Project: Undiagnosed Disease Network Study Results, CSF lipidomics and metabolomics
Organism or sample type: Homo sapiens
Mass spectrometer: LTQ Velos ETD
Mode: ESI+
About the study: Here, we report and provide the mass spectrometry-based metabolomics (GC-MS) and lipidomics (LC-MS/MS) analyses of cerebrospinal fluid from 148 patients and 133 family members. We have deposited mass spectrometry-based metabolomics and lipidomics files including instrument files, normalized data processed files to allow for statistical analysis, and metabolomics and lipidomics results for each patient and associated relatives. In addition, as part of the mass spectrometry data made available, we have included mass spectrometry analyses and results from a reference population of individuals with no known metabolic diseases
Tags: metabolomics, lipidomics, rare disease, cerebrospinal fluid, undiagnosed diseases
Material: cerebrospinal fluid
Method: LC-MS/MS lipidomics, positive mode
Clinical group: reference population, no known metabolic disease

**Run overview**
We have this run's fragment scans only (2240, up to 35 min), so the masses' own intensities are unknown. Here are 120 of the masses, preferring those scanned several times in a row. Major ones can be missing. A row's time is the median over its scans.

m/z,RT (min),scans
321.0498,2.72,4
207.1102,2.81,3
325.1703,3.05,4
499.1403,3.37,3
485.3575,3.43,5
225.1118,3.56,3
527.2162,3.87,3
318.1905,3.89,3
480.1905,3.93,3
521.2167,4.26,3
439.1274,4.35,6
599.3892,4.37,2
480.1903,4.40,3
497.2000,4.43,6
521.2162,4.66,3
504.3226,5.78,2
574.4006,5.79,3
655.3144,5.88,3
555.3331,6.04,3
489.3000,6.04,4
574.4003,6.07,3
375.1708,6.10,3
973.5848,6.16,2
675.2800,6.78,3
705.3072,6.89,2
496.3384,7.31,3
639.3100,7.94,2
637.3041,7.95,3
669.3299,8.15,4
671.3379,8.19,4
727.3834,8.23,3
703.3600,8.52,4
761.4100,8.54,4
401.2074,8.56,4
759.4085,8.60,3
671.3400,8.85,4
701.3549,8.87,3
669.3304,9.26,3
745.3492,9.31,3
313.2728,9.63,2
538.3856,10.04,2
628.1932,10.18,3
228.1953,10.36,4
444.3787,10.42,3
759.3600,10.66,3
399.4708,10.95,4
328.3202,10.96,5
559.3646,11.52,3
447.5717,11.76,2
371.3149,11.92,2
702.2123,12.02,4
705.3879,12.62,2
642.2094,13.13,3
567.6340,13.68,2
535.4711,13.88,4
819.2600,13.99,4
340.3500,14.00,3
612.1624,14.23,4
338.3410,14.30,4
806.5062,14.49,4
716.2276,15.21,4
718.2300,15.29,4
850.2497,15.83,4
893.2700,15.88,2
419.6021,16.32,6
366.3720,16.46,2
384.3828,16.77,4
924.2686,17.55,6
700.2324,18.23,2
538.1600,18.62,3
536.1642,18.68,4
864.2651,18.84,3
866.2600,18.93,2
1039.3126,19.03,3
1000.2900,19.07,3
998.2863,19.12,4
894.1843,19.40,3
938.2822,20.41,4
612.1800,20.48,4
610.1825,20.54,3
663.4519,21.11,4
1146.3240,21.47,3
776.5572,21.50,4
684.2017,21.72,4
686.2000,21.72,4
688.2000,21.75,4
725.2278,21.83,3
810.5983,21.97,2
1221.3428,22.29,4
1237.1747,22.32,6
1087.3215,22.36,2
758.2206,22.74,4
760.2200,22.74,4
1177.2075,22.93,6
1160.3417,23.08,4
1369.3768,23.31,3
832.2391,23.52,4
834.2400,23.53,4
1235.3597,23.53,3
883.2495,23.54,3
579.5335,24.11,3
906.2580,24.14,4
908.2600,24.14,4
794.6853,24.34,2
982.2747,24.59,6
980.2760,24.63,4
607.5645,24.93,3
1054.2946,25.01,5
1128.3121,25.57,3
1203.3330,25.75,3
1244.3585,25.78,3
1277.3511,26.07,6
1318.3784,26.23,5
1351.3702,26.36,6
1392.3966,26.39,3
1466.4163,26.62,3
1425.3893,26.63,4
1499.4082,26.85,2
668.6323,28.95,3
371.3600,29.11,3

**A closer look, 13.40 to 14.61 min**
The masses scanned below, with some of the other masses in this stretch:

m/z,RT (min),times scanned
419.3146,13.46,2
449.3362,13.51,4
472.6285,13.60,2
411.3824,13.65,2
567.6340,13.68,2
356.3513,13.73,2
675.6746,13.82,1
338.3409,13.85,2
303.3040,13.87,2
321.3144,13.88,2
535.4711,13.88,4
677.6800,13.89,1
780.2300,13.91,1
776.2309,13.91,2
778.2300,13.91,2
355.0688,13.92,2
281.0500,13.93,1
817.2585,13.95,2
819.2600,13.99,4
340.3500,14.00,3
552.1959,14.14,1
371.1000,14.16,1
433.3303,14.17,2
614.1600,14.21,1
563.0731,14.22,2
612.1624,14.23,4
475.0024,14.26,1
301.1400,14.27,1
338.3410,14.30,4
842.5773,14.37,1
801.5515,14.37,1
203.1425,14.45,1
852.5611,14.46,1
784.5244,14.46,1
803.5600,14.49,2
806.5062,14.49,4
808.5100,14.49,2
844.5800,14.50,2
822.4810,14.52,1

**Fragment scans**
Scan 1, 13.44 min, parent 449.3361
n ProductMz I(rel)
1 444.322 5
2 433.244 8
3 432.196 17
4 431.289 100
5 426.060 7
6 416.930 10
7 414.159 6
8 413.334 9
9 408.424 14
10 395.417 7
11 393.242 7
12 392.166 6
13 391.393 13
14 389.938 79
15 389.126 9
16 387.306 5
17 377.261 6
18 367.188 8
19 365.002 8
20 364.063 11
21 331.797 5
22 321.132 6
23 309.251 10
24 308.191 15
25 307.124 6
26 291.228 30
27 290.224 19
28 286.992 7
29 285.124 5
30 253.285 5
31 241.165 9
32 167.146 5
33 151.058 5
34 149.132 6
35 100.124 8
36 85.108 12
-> Best ion formula, uncertain: C26H45N2O4+. A better scan would help confirm this. Some main peaks are unassigned, so the spectrum may be mixed.

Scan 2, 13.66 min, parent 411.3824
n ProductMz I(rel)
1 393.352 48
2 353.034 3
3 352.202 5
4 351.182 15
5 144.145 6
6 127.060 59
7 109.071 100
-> Ion formula C26H51O3+; adduct and structure open. A better scan would help confirm this. Some main peaks are unassigned, so the spectrum may be mixed.

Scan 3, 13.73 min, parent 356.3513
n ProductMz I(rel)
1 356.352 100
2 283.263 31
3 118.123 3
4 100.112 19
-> Likely 2-(diethylamino)ethyl hexadecanoate, CCCCCCCCCCCCCCCC(=O)OCCN(CC)CC or a close isomer (C22H45NO2, [M+H]+). (p = 0.75). Likely class: Fatty Acyls.
Peak formulas, by exact mass: m/z 100.112 C6H14N+ | m/z 118.123 C6H16NO+ | m/z 283.263 C18H35O2+ loss of C4H11N | m/z 356.352 precursor

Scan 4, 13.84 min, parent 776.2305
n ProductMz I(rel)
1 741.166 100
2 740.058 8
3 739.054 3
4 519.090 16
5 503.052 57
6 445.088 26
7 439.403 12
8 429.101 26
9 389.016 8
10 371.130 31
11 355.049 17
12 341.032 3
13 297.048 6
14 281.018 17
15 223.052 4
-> Likely siloxane background ion. A better scan would help confirm this. (p = 0.93)

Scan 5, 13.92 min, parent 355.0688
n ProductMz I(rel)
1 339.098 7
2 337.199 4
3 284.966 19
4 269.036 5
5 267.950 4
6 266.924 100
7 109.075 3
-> Likely siloxane background ion. A better scan would help confirm this. (p = 0.93)

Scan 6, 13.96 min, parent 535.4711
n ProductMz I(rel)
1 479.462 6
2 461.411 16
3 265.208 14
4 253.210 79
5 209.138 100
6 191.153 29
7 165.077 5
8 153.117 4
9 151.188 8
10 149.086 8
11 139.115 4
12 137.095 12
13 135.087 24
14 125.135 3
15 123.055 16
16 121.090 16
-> Ion formula C34H63O4+; adduct and structure open. A better scan would help confirm this.

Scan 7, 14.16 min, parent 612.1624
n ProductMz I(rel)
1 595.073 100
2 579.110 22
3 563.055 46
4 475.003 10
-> Likely siloxane background ion. A better scan would help confirm this. (p = 0.93)

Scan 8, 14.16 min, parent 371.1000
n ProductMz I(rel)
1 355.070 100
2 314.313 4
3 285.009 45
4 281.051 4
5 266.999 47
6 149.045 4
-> Likely siloxane background ion. (p = 0.95)

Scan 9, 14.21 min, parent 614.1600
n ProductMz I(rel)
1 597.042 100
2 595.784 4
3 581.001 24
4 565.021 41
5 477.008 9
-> Likely siloxane background ion. A better scan would help confirm this. (p = 0.93)

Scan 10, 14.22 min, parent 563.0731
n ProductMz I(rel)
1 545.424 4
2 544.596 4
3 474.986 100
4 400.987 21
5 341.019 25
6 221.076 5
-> Likely inorganic or metal-containing ion. A better scan would help confirm this. (p = 0.78)

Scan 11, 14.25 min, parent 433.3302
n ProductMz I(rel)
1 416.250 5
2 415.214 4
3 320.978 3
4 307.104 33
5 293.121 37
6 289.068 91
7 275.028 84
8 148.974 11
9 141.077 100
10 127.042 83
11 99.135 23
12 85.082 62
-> Best ion formula, uncertain: C27H45O4+. A better scan would help confirm this. Some main peaks are unassigned, so the spectrum may be mixed.

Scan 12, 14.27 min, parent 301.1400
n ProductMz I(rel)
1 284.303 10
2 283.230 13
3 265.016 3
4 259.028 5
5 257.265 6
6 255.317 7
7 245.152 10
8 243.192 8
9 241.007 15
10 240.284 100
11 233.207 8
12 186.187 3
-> Ion formula C16H22NaO4+; adduct and structure open. Another ion of the same compound would help confirm this.

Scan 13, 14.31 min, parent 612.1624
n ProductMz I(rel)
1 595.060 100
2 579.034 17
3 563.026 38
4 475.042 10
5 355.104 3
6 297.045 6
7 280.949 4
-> Likely siloxane background ion. A better scan would help confirm this. (p = 0.93)

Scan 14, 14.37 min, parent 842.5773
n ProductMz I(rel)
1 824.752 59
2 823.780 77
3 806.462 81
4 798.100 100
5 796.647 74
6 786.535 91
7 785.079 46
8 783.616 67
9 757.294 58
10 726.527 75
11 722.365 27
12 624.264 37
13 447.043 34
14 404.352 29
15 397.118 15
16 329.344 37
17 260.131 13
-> Best ion formula, uncertain: C50H76N5O6+. Another ion of the same compound would help confirm this.

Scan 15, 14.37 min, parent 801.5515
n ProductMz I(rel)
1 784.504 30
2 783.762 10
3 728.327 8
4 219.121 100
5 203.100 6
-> Tentatively Irganox 3114, CC(C)(C)c1cc(Cn2c(=O)n(Cc3cc(C(C)(C)C)c(O)c(C(C)(C)C)c3)c(=O)n(Cc3cc(C(C)(C)C)c(O)c(C(C)(C)C)c3)c2=O)cc(C(C)(C)C)c1O (C48H69N3O6, [M+NH4]+). A better scan would help confirm this. (p = 0.57).
Candidates for C48H69N3O6 [M+NH4]+, with the chance of each: Irganox 3114, CC(C)(C)c1cc(Cn2c(=O)n(Cc3cc(C(C)(C)C)c(O)c(C(C)(C)C)c3)c(=O)n(Cc3cc(C(C)(C)C)c(O)c(C(C)(C)C)c3)c2=O)cc(C(C)(C)C)c1O (57%) | other (43%)

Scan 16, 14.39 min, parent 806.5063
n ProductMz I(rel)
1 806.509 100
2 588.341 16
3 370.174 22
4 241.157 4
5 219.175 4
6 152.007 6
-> [M+Na]+ of C48H69N3O6; a weak lead is CC(C)Cc1cc(Cn2c(=O)n(Cc3cc(CC(C)C)c(O)c(C(C)(C)C)c3)c(=O)n(Cc3cc(CC(C)C)c(O)c(C(C)(C)C)c3)c2=O)cc(C(C)(C)C)c1O or something close to it. (p = 0.51). Likely class: Benzene and substituted derivatives.
Peak formulas, by exact mass: m/z 152.007 C3H3N3NaO3+ | m/z 219.175 C15H23O+ | m/z 241.157 C15H22NaO+ | m/z 370.174 C18H25N3NaO4+ | m/z 806.509 precursor

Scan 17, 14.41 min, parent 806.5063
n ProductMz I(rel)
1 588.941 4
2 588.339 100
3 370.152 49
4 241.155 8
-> Ion C48H69N3NaO6+, likely [M+Na]+ of C48H69N3O6; structure open. (p = 0.75). Likely class: Benzene and substituted derivatives. A better scan would help confirm this.
Peak formulas, by exact mass: m/z 241.155 C12H21N2O3+ | m/z 370.152 C21H21N3NaO2+ | m/z 588.339 C33H47N3NaO5+

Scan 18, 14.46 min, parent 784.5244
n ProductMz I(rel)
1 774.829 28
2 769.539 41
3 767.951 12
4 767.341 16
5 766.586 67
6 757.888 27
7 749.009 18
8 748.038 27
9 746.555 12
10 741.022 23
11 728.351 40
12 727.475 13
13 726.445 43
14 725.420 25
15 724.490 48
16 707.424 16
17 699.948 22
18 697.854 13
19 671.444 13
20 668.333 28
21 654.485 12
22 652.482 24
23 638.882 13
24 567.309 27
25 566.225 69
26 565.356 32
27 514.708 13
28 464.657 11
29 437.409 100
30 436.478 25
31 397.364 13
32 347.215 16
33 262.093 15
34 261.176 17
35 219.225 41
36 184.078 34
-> Appears at about the same time as scan 16, and the two masses fit one molecule, C48H69N3O6, as [M+Na]+ there and [M+H]+ here. The ion is then C48H70N3O6+.

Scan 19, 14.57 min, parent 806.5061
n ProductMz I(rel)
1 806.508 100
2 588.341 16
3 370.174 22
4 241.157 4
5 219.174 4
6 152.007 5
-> [M+Na]+ of C48H69N3O6; a weak lead is CC(C)Cc1cc(Cn2c(=O)n(Cc3cc(CC(C)C)c(O)c(C(C)(C)C)c3)c(=O)n(Cc3cc(CC(C)C)c(O)c(C(C)(C)C)c3)c2=O)cc(C(C)(C)C)c1O or something close to it. (p = 0.51). Likely class: Benzene and substituted derivatives.
Peak formulas, by exact mass: m/z 152.007 C3H3N3NaO3+ | m/z 219.174 C15H23O+ | m/z 241.157 C15H22NaO+ | m/z 370.174 C18H25N3NaO4+ | m/z 806.508 precursor

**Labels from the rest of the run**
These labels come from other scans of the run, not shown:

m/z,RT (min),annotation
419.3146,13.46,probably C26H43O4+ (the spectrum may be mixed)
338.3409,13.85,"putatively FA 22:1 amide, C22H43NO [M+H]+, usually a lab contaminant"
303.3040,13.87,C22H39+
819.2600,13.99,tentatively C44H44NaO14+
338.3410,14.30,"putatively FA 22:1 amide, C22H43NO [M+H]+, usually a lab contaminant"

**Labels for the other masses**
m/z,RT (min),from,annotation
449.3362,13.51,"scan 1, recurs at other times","tentatively C26H45N2O4+ (the spectrum may be mixed) (perhaps background, or a peak's tail)"
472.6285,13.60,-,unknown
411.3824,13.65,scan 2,probably C26H51O3+ (the spectrum may be mixed)
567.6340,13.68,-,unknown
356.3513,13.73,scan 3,"likely 2-(diethylamino)ethyl hexadecanoate or an isomer, C22H45NO2 [M+H]+, usually a lab contaminant"
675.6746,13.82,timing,"probably [2M+H]+ of the molecule that gives 338.3409 (putatively FA 22:1 amide), usually a lab contaminant"
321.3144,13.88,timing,"probably [M+H-NH3]+ of the molecule that gives 338.3409 (putatively FA 22:1 amide), usually a lab contaminant"
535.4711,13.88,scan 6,probably C34H63O4+
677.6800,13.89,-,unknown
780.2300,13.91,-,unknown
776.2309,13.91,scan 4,probably a siloxane background ion
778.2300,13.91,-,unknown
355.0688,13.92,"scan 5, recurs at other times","probably a siloxane background ion (perhaps background, or a peak's tail)"
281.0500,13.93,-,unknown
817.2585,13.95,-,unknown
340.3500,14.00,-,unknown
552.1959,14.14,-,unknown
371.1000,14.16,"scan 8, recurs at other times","probably a siloxane background ion (perhaps background, or a peak's tail)"
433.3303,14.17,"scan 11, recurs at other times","tentatively C27H45O4+ (the spectrum may be mixed) (perhaps background, or a peak's tail)"
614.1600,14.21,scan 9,probably a siloxane background ion
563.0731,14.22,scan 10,probably an inorganic or metal-containing ion
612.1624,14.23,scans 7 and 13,probably a siloxane background ion
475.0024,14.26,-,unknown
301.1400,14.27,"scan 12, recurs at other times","probably C16H22NaO4+ (perhaps background, or a peak's tail)"
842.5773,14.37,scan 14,tentatively C50H76N5O6+
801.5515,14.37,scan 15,"tentatively Irganox 3114, C48H69N3O6 [M+NH4]+, usually a lab contaminant"
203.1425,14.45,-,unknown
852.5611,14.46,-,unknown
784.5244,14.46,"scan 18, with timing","probably [M+H]+ of the molecule that gives 806.5062 (C48H69N3O6), usually a lab contaminant"
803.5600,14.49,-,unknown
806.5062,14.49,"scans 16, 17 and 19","tentatively CC(C)Cc1cc(Cn2c(=O)n(Cc3cc(CC(C)C)c(O)c(C(C)(C)C)c3)c(=O)n(Cc3cc(CC(C)C)c(O)c(C(C)(C)C)c3)c2=O)cc(C(C)(C)C)c1O or an isomer, C48H69N3O6 [M+Na]+, usually a lab contaminant"
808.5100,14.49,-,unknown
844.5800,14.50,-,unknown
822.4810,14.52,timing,"probably [M+K]+ of the molecule that gives 806.5062 (C48H69N3O6), usually a lab contaminant"

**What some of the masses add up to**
- At 13.85 min, 3 masses probably come from one molecule, putatively FA 22:1 amide (C22H43NO), usually a lab contaminant: 338.3409 [M+H]+, 675.6746 [2M+H]+ and 321.3144 [M+H-NH3]+.
- At 14.49 min, 3 masses probably come from one molecule, tentatively CC(C)Cc1cc(Cn2c(=O)n(Cc3cc(CC(C)C)c(O)c(C(C)(C)C)c3)c(=O)n(Cc3cc(CC(C)C)c(O)c(C(C)(C)C)c3)c2=O)cc(C(C)(C)C)c1O or an isomer (C48H69N3O6), usually a lab contaminant: 806.5062 [M+Na]+, 784.5244 [M+H]+ and 822.4810 [M+K]+.